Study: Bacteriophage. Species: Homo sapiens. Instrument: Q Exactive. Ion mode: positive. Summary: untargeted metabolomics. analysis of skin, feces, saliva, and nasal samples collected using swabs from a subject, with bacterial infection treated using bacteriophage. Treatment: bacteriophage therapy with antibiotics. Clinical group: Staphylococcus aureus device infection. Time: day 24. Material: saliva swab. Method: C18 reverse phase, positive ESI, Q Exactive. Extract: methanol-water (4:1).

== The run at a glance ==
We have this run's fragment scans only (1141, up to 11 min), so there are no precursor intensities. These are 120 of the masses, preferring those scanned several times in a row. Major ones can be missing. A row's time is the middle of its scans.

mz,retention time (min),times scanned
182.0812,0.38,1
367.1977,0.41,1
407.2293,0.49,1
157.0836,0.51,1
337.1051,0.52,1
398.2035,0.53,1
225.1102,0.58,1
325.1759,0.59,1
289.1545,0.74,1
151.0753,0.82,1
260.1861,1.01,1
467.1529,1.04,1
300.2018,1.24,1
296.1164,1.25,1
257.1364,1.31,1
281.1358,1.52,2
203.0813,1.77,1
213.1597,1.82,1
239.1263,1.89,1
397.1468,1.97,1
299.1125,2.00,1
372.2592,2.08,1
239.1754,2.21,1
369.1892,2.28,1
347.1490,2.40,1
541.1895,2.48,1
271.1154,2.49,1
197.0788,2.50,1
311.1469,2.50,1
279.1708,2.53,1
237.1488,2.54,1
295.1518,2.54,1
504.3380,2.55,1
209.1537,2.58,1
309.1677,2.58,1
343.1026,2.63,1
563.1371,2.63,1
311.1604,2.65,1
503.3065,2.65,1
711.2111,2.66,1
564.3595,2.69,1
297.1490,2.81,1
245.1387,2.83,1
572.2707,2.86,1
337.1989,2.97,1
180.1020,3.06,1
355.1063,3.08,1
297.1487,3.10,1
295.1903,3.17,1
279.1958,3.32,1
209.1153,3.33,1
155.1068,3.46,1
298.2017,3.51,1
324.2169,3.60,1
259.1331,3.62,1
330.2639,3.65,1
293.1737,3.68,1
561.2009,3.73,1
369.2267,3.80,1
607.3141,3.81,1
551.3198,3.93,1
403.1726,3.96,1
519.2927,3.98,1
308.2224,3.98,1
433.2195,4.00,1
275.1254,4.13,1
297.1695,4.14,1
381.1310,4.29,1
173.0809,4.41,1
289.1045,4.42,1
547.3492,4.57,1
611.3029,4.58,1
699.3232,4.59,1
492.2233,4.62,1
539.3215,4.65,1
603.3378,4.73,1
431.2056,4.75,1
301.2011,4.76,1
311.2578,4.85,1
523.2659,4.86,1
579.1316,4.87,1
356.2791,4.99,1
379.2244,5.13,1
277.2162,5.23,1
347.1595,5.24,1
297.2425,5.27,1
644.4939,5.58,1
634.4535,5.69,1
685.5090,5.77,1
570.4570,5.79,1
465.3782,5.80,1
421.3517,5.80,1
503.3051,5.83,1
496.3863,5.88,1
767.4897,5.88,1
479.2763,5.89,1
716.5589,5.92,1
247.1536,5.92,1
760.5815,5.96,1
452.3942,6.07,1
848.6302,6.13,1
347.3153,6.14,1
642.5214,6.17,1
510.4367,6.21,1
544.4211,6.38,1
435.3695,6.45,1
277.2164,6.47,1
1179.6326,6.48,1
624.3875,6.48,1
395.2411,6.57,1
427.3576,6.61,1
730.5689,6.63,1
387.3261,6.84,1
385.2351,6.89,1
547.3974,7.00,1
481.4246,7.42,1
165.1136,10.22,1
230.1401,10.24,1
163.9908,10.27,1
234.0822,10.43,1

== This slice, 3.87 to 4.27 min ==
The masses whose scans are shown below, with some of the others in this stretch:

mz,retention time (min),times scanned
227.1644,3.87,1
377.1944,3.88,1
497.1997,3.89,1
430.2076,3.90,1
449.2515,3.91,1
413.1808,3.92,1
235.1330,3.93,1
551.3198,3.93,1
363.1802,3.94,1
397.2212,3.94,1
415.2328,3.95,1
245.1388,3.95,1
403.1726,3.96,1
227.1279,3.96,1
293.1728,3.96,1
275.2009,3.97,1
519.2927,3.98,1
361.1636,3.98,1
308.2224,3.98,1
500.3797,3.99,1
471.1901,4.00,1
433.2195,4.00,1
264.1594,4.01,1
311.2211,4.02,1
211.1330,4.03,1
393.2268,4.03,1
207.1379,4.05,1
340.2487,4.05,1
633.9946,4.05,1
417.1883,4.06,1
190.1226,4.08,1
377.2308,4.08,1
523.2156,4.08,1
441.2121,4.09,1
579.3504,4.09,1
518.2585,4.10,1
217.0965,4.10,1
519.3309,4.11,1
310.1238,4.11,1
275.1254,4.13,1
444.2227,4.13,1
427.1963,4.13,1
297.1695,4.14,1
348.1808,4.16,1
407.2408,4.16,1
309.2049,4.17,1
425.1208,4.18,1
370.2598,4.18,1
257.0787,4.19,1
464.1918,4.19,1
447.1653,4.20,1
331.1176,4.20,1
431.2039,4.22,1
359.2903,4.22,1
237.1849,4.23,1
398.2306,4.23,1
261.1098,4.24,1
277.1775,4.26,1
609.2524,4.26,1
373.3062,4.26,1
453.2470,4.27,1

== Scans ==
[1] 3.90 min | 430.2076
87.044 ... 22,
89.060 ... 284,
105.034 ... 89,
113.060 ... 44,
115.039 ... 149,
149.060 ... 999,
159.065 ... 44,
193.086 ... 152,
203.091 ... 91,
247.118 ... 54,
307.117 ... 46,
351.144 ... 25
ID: Ion C20H32NO9+, likely [M+NH4]+ of C20H28O9; structure open. Class: Benzene and substituted derivatives.
Possible structures for C20H28O9 [M+NH4]+ (probability):
- O=C(CCCC(=O)OCCOCCOC(=O)c1ccccc1)OCCOCCO (in silico): 12%
- none of these: 88%
Peak formulas, by exact mass:
- 89.060: C4H9O2+
- 105.034: C7H5O+
- 113.060: C6H9O2+
- 115.039: C5H7O3+
- 149.060: C9H9O2+
- 159.065: C7H11O4+
- 193.086: C11H13O3+
- 203.091: C9H15O5+
- 247.118: C11H19O6+

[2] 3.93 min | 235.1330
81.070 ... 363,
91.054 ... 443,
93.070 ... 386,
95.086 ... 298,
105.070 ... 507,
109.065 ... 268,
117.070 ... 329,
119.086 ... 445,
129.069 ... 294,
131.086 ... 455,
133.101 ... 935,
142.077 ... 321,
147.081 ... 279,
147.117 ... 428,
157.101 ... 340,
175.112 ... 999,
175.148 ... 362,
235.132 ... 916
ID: The ion is C14H19O3+.
Peak formulas, by exact mass:
- 81.070: C6H9+
- 91.054: C7H7+
- 93.070: C7H9+
- 95.086: C7H11+
- 105.070: C8H9+
- 109.065: C7H9O+
- 117.070: C9H9+
- 119.086: C9H11+
- 129.069: C10H9+
- 131.086: C10H11+
- 133.101: C10H13+
- 142.077: C11H10+•
- 147.081: C10H11O+ (loss of C4H8O2)
- 147.117: C11H15+ (loss of C3H4O3)
- 157.101: C12H13+ (loss of C2H6O3)
- 175.112: C12H15O+ (loss of C2H4O2)
- 235.132: C14H19O3+ precursor

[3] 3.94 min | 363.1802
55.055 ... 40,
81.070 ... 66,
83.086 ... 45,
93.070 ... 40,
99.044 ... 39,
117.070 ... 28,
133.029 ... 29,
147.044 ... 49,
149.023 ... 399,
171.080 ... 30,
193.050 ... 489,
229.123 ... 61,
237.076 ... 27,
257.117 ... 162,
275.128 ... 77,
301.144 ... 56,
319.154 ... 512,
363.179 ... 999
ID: The ion is C20H27O6+.
Peak formulas, by exact mass:
- 55.055: C4H7+
- 81.070: C6H9+
- 83.086: C6H11+
- 93.070: C7H9+
- 99.044: C5H7O2+
- 117.070: C9H9+
- 133.029: C8H5O2+
- 147.044: C9H7O2+
- 149.023: C8H5O3+
- 171.080: C12H11O+
- 193.050: C10H9O4+
- 229.123: C15H17O2+
- 237.076: C12H13O5+
- 257.117: C16H17O3+
- 275.128: C16H19O4+ (loss of C4H8O2)
- 301.144: C18H21O4+ (loss of C2H6O2)
- 319.154: C18H23O5+ (loss of C2H4O)
- 363.179: C20H27O6+ precursor

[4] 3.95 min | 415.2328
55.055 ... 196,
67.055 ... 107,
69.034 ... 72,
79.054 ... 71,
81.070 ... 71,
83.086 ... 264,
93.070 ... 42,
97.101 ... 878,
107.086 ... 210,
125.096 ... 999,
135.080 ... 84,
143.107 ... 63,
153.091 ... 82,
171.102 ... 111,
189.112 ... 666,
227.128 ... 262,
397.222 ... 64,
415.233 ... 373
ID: The ion is C21H35O8+.
Peak formulas, by exact mass:
- 55.055: C4H7+
- 67.055: C5H7+
- 69.034: C4H5O+
- 79.054: C6H7+
- 81.070: C6H9+
- 83.086: C6H11+
- 93.070: C7H9+
- 97.101: C7H13+
- 107.086: C8H11+
- 125.096: C8H13O+
- 135.080: C9H11O+
- 143.107: C8H15O2+
- 153.091: C9H13O2+
- 171.102: C9H15O3+
- 189.112: C9H17O4+
- 227.128: C12H19O4+
- 397.222: C21H33O7+ (loss of H2O)
- 415.233: C21H35O8+ precursor

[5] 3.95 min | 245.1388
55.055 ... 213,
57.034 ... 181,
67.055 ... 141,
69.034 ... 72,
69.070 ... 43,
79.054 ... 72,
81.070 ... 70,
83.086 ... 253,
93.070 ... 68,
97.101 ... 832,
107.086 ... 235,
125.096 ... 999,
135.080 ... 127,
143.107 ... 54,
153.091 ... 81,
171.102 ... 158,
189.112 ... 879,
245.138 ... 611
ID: Level 3: related to the [M+H]+ ion of Diethyl 2-methyl-3-oxosuccinate, CCOC(=O)C(=O)C(C)C(=O)OCC, with +C3H6 (+42.0470 Da). Ion C12H21O5+, neutral C12H20O5. The scaffold is a hypothesis.
Peak formulas, by exact mass:
- 55.055: C4H7+
- 57.034: C3H5O+
- 67.055: C5H7+
- 69.034: C4H5O+
- 69.070: C5H9+
- 79.054: C6H7+
- 81.070: C6H9+
- 83.086: C6H11+
- 93.070: C7H9+
- 97.101: C7H13+
- 107.086: C8H11+
- 125.096: C8H13O+
- 135.080: C9H11O+
- 153.091: C9H13O2+ (loss of C3H8O3)
- 171.102: C9H15O3+ (loss of C3H6O2)
- 189.112: C9H17O4+ (loss of C3H4O)
- 245.138: C12H21O5+ precursor

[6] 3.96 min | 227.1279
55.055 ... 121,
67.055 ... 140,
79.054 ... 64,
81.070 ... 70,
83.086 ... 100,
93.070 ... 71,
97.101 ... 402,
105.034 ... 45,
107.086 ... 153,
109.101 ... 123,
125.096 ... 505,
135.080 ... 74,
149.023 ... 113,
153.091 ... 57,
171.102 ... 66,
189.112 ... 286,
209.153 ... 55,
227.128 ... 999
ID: Elutes with scan 5, and together they fit one molecule, C12H20O5, as [M+H]+ there and [M+H-H2O]+ here. That would make the ion C12H19O4+.
Peak formulas, by exact mass:
- 55.055: C4H7+
- 67.055: C5H7+
- 79.054: C6H7+
- 81.070: C6H9+
- 83.086: C6H11+
- 93.070: C7H9+
- 97.101: C7H13+
- 105.034: C7H5O+
- 107.086: C8H11+
- 109.101: C8H13+
- 125.096: C8H13O+
- 135.080: C9H11O+ (loss of C3H8O3)
- 153.091: C9H13O2+ (loss of C3H6O2)
- 171.102: C9H15O3+ (loss of C3H4O)
- 189.112: C9H17O4+ (loss of C3H2)
- 227.128: C12H19O4+ precursor

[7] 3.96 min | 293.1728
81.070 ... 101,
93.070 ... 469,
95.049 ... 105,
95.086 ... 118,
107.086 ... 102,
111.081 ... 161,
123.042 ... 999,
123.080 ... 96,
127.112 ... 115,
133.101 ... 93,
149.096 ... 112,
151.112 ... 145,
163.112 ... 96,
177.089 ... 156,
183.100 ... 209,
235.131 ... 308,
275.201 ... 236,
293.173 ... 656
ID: The ion is C15H26NaO4+. Possibly formed in the source.
Peak formulas, by exact mass:
- 81.070: C6H9+
- 93.070: C7H9+
- 95.049: C6H7O+
- 95.086: C7H11+
- 107.086: C8H11+
- 111.081: C7H11O+
- 123.042: C5H8NaO2+
- 123.080: C8H11O+
- 127.112: C8H15O+
- 133.101: C10H13+
- 149.096: C10H13O+
- 151.112: C10H15O+
- 163.112: C11H15O+
- 177.089: C9H14NaO2+
- 183.100: C8H16NaO3+
- 235.131: C12H20NaO3+ (loss of C3H6O)
- 293.173: C15H26NaO4+ precursor

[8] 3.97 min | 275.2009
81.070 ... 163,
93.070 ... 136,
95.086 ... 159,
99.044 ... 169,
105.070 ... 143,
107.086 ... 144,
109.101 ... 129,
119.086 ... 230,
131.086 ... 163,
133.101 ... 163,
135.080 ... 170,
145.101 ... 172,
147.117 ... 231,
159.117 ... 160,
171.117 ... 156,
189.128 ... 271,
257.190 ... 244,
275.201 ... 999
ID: The ion is C18H27O2+.
Peak formulas, by exact mass:
- 81.070: C6H9+
- 93.070: C7H9+
- 95.086: C7H11+
- 99.044: C5H7O2+
- 105.070: C8H9+
- 107.086: C8H11+
- 109.101: C8H13+
- 119.086: C9H11+
- 131.086: C10H11+
- 133.101: C10H13+
- 135.080: C9H11O+
- 145.101: C11H13+
- 147.117: C11H15+
- 159.117: C12H15+
- 171.117: C13H15+
- 189.128: C13H17O+ (loss of C5H10O)
- 257.190: C18H25O+ (loss of H2O)
- 275.201: C18H27O2+ precursor

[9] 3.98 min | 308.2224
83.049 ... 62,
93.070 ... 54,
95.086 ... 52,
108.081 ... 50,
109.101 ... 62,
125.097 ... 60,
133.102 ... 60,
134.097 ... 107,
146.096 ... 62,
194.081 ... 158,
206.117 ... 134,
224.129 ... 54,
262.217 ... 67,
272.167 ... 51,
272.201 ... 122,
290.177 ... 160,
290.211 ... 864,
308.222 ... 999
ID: Ion C18H30NO3+, likely [M+H]+ of C18H29NO3; structure open.
Possible structures for C18H29NO3 [M+H]+ (probability):
- 12-(4-hydroxyanilino)dodecanoic acid, O=C(O)CCCCCCCCCCCNc1ccc(O)cc1: 6%
- O=C(O)CC1(CN2CC3(CCCCC3)CC2=O)CCCCC1: 4%
- none of these: 90%
Peak formulas, by exact mass:
- 83.049: C5H7O+
- 93.070: C7H9+
- 95.086: C7H11+
- 108.081: C7H10N+
- 109.101: C8H13+
- 125.097: C8H13O+
- 133.102: C10H13+
- 134.097: C9H12N+
- 146.096: C10H12N+
- 194.081: C10H12NO3+
- 206.117: C12H16NO2+
- 224.129: C12H18NO3+ (loss of C6H12)
- 262.217: C17H28NO+ (loss of CH2O2)
- 272.201: C18H26NO+ (loss of 2 H2O)
- 290.211: C18H28NO2+ (loss of H2O)
- 308.222: C18H30NO3+ precursor

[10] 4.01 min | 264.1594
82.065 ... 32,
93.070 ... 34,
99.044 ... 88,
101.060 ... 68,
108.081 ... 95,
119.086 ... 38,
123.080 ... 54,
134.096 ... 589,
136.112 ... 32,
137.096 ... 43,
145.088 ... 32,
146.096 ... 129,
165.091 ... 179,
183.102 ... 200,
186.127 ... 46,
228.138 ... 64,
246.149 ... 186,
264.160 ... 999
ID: The ion is C15H22NO3+.
Peak formulas, by exact mass:
- 82.065: C5H8N+
- 93.070: C7H9+
- 99.044: C5H7O2+
- 101.060: C5H9O2+
- 108.081: C7H10N+
- 119.086: C9H11+
- 123.080: C8H11O+
- 134.096: C9H12N+
- 136.112: C9H14N+
- 137.096: C9H13O+
- 146.096: C10H12N+
- 165.091: C10H13O2+ (loss of C5H9NO)
- 183.102: C10H15O3+ (loss of C5H7N)
- 186.127: C13H16N+ (loss of C2H6O3)
- 228.138: C15H18NO+ (loss of 2 H2O)
- 246.149: C15H20NO2+ (loss of H2O)
- 264.160: C15H22NO3+ precursor

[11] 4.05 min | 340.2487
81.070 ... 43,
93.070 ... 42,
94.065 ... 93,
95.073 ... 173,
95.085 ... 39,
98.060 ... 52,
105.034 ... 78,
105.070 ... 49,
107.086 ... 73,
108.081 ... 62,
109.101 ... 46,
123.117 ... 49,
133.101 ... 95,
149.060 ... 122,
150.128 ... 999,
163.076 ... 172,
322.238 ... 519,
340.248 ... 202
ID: Ion C19H34NO4+, likely [M+H]+ of C19H33NO4; structure open.
Peak formulas, by exact mass:
- 81.070: C6H9+
- 93.070: C7H9+
- 94.065: C6H8N+
- 98.060: C5H8NO+
- 105.034: C7H5O+
- 105.070: C8H9+
- 107.086: C8H11+
- 108.081: C7H10N+
- 109.101: C8H13+
- 123.117: C9H15+
- 133.101: C10H13+
- 149.060: C9H9O2+
- 150.128: C10H16N+
- 163.076: C10H11O2+
- 322.238: C19H32NO3+ (loss of H2O)
- 340.248: C19H34NO4+ precursor

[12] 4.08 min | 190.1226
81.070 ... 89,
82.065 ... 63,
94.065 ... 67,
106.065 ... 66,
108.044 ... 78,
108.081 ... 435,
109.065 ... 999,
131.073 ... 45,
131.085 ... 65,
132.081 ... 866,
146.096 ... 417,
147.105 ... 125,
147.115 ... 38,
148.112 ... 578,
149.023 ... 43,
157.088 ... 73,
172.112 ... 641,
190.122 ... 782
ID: Ion C12H16NO+, likely [M+H]+ of C12H15NO; structure open.
Peak formulas, by exact mass:
- 81.070: C6H9+
- 82.065: C5H8N+
- 94.065: C6H8N+ (loss of C6H8O)
- 106.065: C7H8N+ (loss of C5H8O)
- 108.044: C6H6NO+ (loss of C6H10)
- 108.081: C7H10N+ (loss of C5H6O)
- 109.065: C7H9O+ (loss of C5H7N)
- 131.085: C10H11+ (loss of C2H5NO)
- 132.081: C9H10N+ (loss of C3H6O)
- 146.096: C10H12N+ (loss of C2H4O)
- 147.105: C10H13N+•
- 148.112: C10H14N+ (loss of C2H2O)
- 172.112: C12H14N+ (loss of H2O)
- 190.122: C12H16NO+ precursor

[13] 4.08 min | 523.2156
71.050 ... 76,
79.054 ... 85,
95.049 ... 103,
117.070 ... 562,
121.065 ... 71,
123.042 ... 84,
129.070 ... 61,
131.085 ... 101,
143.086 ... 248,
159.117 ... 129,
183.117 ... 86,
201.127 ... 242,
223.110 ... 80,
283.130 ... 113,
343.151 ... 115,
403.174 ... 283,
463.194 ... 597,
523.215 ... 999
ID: Ion C24H36NaO11+, likely [M+Na]+ of C24H36O11; structure open.
Peak formulas, by exact mass:
- 71.050: C4H7O+
- 79.054: C6H7+
- 95.049: C6H7O+
- 117.070: C9H9+
- 121.065: C8H9O+
- 123.042: C5H8NaO2+
- 129.070: C10H9+
- 131.085: C10H11+
- 143.086: C11H11+
- 159.117: C12H15+
- 183.117: C14H15+
- 201.127: C14H17O+
- 223.110: C14H16NaO+
- 283.130: C16H20NaO3+
- 343.151: C18H24NaO5+
- 403.174: C20H28NaO7+
- 463.194: C22H32NaO9+ (loss of C2H4O2)
- 523.215: C24H36NaO11+ precursor

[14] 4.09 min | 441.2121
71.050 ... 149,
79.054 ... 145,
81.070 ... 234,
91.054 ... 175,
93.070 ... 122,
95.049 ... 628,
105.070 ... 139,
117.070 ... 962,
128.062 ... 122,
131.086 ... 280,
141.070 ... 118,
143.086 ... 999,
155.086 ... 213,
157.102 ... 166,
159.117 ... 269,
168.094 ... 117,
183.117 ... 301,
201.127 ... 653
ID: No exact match. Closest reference: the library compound, C=CC1(C)CC(OC(=O)C(=C)C(O)CO)C(C(=C)C(=O)OC)C(O)C1C(=C)CO ([M+H]+ 411.2013), shifted by +30.0106 (+CH2O). So [M+H]+ of C22H32O9. The scaffold is a hypothesis.
Peak formulas, by exact mass:
- 79.054: C6H7+
- 81.070: C6H9+
- 91.054: C7H7+
- 93.070: C7H9+
- 95.049: C6H7O+
- 105.070: C8H9+
- 117.070: C9H9+
- 128.062: C10H8+•
- 131.086: C10H11+
- 141.070: C11H9+
- 143.086: C11H11+
- 155.086: C12H11+
- 157.102: C12H13+
- 159.117: C12H15+
- 168.094: C13H12+•
- 183.117: C14H15+
- 201.127: C14H17O+

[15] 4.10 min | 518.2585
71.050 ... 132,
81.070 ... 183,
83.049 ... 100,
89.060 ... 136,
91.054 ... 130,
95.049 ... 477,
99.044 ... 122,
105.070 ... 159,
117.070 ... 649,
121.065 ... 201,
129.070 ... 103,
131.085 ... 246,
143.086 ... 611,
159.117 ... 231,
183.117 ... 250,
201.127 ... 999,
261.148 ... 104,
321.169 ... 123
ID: Comes out with scan 13, and the two masses fit one molecule, C24H36O11, as [M+Na]+ there and [M+NH4]+ here. The ion is then C24H40NO11+.
Peak formulas, by exact mass:
- 71.050: C4H7O+
- 81.070: C6H9+
- 83.049: C5H7O+
- 89.060: C4H9O2+
- 91.054: C7H7+
- 95.049: C6H7O+
- 99.044: C5H7O2+
- 105.070: C8H9+
- 117.070: C9H9+
- 121.065: C8H9O+
- 129.070: C10H9+
- 131.085: C10H11+
- 143.086: C11H11+
- 159.117: C12H15+
- 183.117: C14H15+
- 201.127: C14H17O+
- 261.148: C16H21O3+
- 321.169: C18H25O5+

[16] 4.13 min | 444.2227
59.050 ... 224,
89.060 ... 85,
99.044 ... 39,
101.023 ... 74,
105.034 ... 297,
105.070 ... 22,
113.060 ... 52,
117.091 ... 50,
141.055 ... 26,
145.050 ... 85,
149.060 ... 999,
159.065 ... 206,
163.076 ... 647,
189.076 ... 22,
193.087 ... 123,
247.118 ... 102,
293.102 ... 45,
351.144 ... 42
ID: Ion C21H34NO9+, likely [M+NH4]+ of C21H30O9; structure open. Class: Benzene and substituted derivatives.
Peak formulas, by exact mass:
- 59.050: C3H7O+
- 89.060: C4H9O2+
- 101.023: C4H5O3+
- 105.034: C7H5O+
- 113.060: C6H9O2+
- 117.091: C6H13O2+
- 145.050: C6H9O4+
- 149.060: C9H9O2+
- 159.065: C7H11O4+
- 163.076: C10H11O2+
- 193.087: C11H13O3+
- 247.118: C11H19O6+
- 351.144: C18H23O7+

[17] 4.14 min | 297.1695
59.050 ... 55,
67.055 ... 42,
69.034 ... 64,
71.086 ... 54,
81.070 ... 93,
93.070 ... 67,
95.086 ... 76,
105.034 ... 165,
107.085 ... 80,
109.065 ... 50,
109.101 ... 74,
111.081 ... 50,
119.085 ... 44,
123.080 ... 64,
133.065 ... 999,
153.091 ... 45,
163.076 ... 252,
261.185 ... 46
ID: The ion is C16H25O5+.
Peak formulas, by exact mass:
- 59.050: C3H7O+
- 67.055: C5H7+
- 69.034: C4H5O+
- 71.086: C5H11+
- 81.070: C6H9+
- 93.070: C7H9+
- 95.086: C7H11+
- 105.034: C7H5O+
- 107.085: C8H11+
- 109.065: C7H9O+
- 109.101: C8H13+
- 111.081: C7H11O+
- 119.085: C9H11+
- 123.080: C8H11O+
- 133.065: C9H9O+
- 153.091: C9H13O2+
- 163.076: C10H11O2+

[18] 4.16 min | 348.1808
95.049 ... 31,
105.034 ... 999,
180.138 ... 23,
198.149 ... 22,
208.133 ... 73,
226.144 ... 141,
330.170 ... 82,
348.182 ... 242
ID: The ion is C19H26NO5+. Class: Benzene and substituted derivatives.
Peak formulas, by exact mass:
- 105.034: C7H5O+
- 208.133: C12H18NO2+
- 226.144: C12H20NO3+
- 330.170: C19H24NO4+ (loss of H2O)
- 348.182: C19H26NO5+ precursor

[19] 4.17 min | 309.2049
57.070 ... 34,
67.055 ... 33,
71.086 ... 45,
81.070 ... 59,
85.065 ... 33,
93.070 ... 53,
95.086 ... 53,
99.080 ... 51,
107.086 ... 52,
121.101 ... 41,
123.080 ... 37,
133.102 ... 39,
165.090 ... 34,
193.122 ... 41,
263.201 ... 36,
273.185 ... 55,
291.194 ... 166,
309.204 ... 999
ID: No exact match. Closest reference: FA 18:2;O3 ([M+H-2H2O]+ 293.2111), shifted by +15.9949 (+O). Ion formula C18H29O4+. The scaffold is a hypothesis.
Peak formulas, by exact mass:
- 67.055: C5H7+
- 81.070: C6H9+
- 85.065: C5H9O+
- 93.070: C7H9+
- 95.086: C7H11+
- 99.080: C6H11O+
- 107.086: C8H11+
- 121.101: C9H13+
- 123.080: C8H11O+
- 133.102: C10H13+
- 263.201: C17H27O2+ (loss of CH2O2)
- 273.185: C18H25O2+ (loss of 2 H2O)
- 291.194: C18H27O3+ (loss of H2O)
- 309.204: C18H29O4+ precursor

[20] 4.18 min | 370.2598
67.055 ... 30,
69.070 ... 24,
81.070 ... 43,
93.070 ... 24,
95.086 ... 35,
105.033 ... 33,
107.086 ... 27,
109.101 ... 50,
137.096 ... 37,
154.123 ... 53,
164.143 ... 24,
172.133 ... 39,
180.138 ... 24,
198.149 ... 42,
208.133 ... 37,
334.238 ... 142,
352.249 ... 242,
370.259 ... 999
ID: The ion is C20H36NO5+.
Peak formulas, by exact mass:
- 67.055: C5H7+
- 69.070: C5H9+
- 81.070: C6H9+
- 93.070: C7H9+
- 95.086: C7H11+
- 105.033: C7H5O+
- 107.086: C8H11+
- 109.101: C8H13+
- 137.096: C9H13O+
- 154.123: C9H16NO+
- 164.143: C11H18N+
- 172.133: C9H18NO2+
- 180.138: C11H18NO+
- 198.149: C11H20NO2+
- 208.133: C12H18NO2+
- 334.238: C20H32NO3+ (loss of 2 H2O)
- 352.249: C20H34NO4+ (loss of H2O)
- 370.259: C20H36NO5+ precursor

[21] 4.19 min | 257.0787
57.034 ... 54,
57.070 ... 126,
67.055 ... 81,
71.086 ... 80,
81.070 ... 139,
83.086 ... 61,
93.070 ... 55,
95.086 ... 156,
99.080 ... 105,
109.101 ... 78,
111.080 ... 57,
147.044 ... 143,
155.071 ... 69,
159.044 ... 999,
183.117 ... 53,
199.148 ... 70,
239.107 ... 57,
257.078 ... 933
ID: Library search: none. Candidate ion formulas, none certain: C13H14NaO4+ 0.13. Low-mass fragments fit 155.071 C8H11O3+, 111.080 C7H11O+, 99.080 C6H11O+, 95.086 C7H11+, 93.070 C7H9+, 83.086 C6H11+, 81.070 C6H9+, 71.086 C5H11+, 67.055 C5H7+, 57.070 C4H9+, 57.034 C3H5O+.

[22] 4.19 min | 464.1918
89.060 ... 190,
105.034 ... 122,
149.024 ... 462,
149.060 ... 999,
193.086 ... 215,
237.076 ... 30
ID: Ion C23H30NO9+, likely [M+NH4]+ of C23H26O9; structure open. Class: Benzene and substituted derivatives.
Possible structures for C23H26O9 [M+NH4]+ (probability):
- O=C(OCCOCCOC(=O)c1ccccc1C(=O)OCCOCCO)c1ccccc1 (in silico): 23%
- none of these: 77%
Peak formulas, by exact mass:
- 89.060: C4H9O2+
- 105.034: C7H5O+
- 149.024: C8H5O3+
- 149.060: C9H9O2+
- 193.086: C11H13O3+

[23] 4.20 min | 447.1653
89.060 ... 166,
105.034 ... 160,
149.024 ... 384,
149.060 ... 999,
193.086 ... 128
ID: Appears at about the same time as scan 22, and the two masses fit one molecule, C23H26O9, as [M+NH4]+ there and [M+H]+ here. So this ion is probably C23H27O9+.
Peak formulas, by exact mass:
- 89.060: C4H9O2+
- 105.034: C7H5O+
- 149.024: C8H5O3+
- 149.060: C9H9O2+
- 193.086: C11H13O3+

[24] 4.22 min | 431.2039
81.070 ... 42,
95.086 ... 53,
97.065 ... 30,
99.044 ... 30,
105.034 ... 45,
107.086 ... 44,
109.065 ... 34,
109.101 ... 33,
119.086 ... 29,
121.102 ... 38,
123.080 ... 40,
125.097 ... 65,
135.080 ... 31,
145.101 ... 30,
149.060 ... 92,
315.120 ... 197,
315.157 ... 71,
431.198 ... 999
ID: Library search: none. Candidate ion formulas, none certain: C22H32NaO7+ 0.30. Low-mass fragments fit 145.101 C11H13+, 135.080 C9H11O+, 125.097 C8H13O+, 123.080 C8H11O+, 121.102 C9H13+, 119.086 C9H11+, 109.101 C8H13+, 109.065 C7H9O+, 107.086 C8H11+, 97.065 C6H9O+, 95.086 C7H11+, 81.070 C6H9+.

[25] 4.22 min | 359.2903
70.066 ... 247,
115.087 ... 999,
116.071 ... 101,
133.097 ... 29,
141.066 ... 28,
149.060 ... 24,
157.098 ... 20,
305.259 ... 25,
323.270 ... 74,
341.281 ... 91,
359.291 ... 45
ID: Likely 3-hydroxytetradecanoyl ornithine, CCCCCCCCCCCC(O)CC(=O)NC(CCCN)C(=O)O or a close isomer (C19H38N2O4, [M+H]+).
Peak formulas, by exact mass:
- 70.066: C4H8N+
- 115.087: C5H11N2O+
- 116.071: C5H10NO2+
- 323.270: C19H35N2O2+ (loss of 2 H2O)
- 341.281: C19H37N2O3+ (loss of H2O)
- 359.291: C19H39N2O4+ precursor

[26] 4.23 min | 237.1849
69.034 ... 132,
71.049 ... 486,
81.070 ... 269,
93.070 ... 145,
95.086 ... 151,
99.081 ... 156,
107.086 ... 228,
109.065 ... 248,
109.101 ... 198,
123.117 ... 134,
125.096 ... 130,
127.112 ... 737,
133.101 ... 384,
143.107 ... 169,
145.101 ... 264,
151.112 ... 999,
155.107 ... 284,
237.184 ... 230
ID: The ion is C15H25O2+.
Peak formulas, by exact mass:
- 69.034: C4H5O+
- 71.049: C4H7O+
- 81.070: C6H9+
- 93.070: C7H9+
- 95.086: C7H11+
- 99.081: C6H11O+
- 107.086: C8H11+
- 109.065: C7H9O+
- 109.101: C8H13+
- 123.117: C9H15+
- 125.096: C8H13O+
- 127.112: C8H15O+
- 133.101: C10H13+
- 143.107: C8H15O2+ (loss of C7H10)
- 151.112: C10H15O+ (loss of C5H10O)
- 155.107: C9H15O2+ (loss of C6H10)
- 237.184: C15H25O2+ precursor

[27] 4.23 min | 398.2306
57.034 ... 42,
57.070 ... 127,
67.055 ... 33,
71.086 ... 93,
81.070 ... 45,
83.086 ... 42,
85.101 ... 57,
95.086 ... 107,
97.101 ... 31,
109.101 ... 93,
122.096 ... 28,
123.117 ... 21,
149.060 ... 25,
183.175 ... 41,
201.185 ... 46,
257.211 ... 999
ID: Fragments are those of a lysophosphatidylethanolamine. Mass fits LPE 12:0, C17H36NO7P, as [M+H]+. Branching and the place of the chain on the backbone are not determined.
Peak formulas, by exact mass:
- 57.034: C3H5O+
- 57.070: C4H9+
- 71.086: C5H11+
- 81.070: C6H9+
- 83.086: C6H11+
- 85.101: C6H13+
- 95.086: C7H11+
- 109.101: C8H13+
- 183.175: C12H23O+
- 201.185: C12H25O2+
- 257.211: C15H29O3+

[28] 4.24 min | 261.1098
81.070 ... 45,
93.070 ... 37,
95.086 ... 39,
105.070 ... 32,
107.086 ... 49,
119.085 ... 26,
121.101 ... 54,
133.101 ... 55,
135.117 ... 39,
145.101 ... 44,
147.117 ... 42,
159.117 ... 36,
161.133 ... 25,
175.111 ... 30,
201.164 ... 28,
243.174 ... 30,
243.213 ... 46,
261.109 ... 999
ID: Ion C13H18NaO4+, likely [M+Na]+ of C13H18O4; structure open.
Peak formulas, by exact mass:
- 81.070: C6H9+
- 93.070: C7H9+
- 95.086: C7H11+
- 105.070: C8H9+
- 107.086: C8H11+
- 119.085: C9H11+
- 121.101: C9H13+
- 133.101: C10H13+
- 135.117: C10H15+
- 145.101: C11H13+
- 147.117: C11H15+
- 159.117: C12H15+
- 175.111: C12H15O+ (loss of CH3NaO3)
- 261.109: C13H18NaO4+ precursor

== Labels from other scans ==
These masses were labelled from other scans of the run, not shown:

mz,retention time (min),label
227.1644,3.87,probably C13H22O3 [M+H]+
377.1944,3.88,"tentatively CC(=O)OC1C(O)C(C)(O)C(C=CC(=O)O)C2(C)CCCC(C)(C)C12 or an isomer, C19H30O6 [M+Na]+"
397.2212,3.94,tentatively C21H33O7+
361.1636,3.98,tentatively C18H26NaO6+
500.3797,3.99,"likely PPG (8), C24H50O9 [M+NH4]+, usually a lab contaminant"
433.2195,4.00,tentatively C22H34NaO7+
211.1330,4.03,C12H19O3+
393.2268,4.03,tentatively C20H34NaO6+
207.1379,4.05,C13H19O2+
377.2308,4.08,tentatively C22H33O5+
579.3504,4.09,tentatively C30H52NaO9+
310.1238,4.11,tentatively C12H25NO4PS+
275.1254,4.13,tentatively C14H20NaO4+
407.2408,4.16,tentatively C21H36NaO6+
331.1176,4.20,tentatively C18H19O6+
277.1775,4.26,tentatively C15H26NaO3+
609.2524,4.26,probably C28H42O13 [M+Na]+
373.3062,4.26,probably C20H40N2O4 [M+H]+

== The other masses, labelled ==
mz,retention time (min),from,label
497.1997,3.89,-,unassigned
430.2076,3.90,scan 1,probably C20H28O9 [M+NH4]+
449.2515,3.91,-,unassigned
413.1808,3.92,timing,probably [M+H]+ of the molecule that gives 430.2076 (C20H28O9)
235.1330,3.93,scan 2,C14H19O3+
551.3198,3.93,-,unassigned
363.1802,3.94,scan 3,C20H27O6+
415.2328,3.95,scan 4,C21H35O8+
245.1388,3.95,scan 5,probably C12H20O5 [M+H]+
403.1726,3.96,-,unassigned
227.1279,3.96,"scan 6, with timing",probably [M+H-H2O]+ of the molecule that gives 245.1388 (C12H20O5)
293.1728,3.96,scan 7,probably C15H26NaO4+
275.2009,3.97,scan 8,C18H27O2+
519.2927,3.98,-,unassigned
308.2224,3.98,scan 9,probably C18H29NO3 [M+H]+
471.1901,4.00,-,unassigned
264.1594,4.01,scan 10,C15H22NO3+
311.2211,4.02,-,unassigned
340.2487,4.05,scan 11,probably C19H33NO4 [M+H]+
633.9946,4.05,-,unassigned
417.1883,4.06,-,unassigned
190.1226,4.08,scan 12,probably C12H15NO [M+H]+
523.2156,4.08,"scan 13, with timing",probably [M+Na]+ of the molecule that gives 518.2585 (C24H36O11)
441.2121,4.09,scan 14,probably C22H32O9 [M+H]+
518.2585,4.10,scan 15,probably C24H36O11 [M+NH4]+
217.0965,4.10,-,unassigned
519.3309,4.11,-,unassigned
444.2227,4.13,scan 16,probably C21H30O9 [M+NH4]+
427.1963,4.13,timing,probably [M+H]+ of the molecule that gives 444.2227 (C21H30O9)
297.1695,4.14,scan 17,C16H25O5+
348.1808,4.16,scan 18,C19H26NO5+
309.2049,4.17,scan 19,C18H29O4+
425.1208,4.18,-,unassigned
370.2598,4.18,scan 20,C20H36NO5+
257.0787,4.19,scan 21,unassigned
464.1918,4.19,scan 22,probably C23H26O9 [M+NH4]+
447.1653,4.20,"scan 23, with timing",probably [M+H]+ of the molecule that gives 464.1918 (C23H26O9)
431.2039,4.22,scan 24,unassigned
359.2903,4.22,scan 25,"likely 3-hydroxytetradecanoyl ornithine or an isomer, C19H38N2O4 [M+H]+"
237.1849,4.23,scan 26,C15H25O2+
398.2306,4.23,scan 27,"LPE 12:0, C17H36NO7P [M+H]+"
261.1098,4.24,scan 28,probably C13H18O4 [M+Na]+
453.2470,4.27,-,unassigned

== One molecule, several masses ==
- At 3.90 min, 2 masses probably come from one molecule, C20H28O9: 430.2076 [M+NH4]+ and 413.1808 [M+H]+.
- At 3.95 min, 2 masses probably come from one molecule, C12H20O5: 245.1388 [M+H]+ and 227.1279 [M+H-H2O]+.
- At 4.10 min, 2 masses probably come from one molecule, C24H36O11: 518.2585 [M+NH4]+ and 523.2156 [M+Na]+.
- At 4.13 min, 2 masses probably come from one molecule, C21H30O9: 444.2227 [M+NH4]+ and 427.1963 [M+H]+.
- At 4.19 min, 2 masses probably come from one molecule, C23H26O9: 464.1918 [M+NH4]+ and 447.1653 [M+H]+.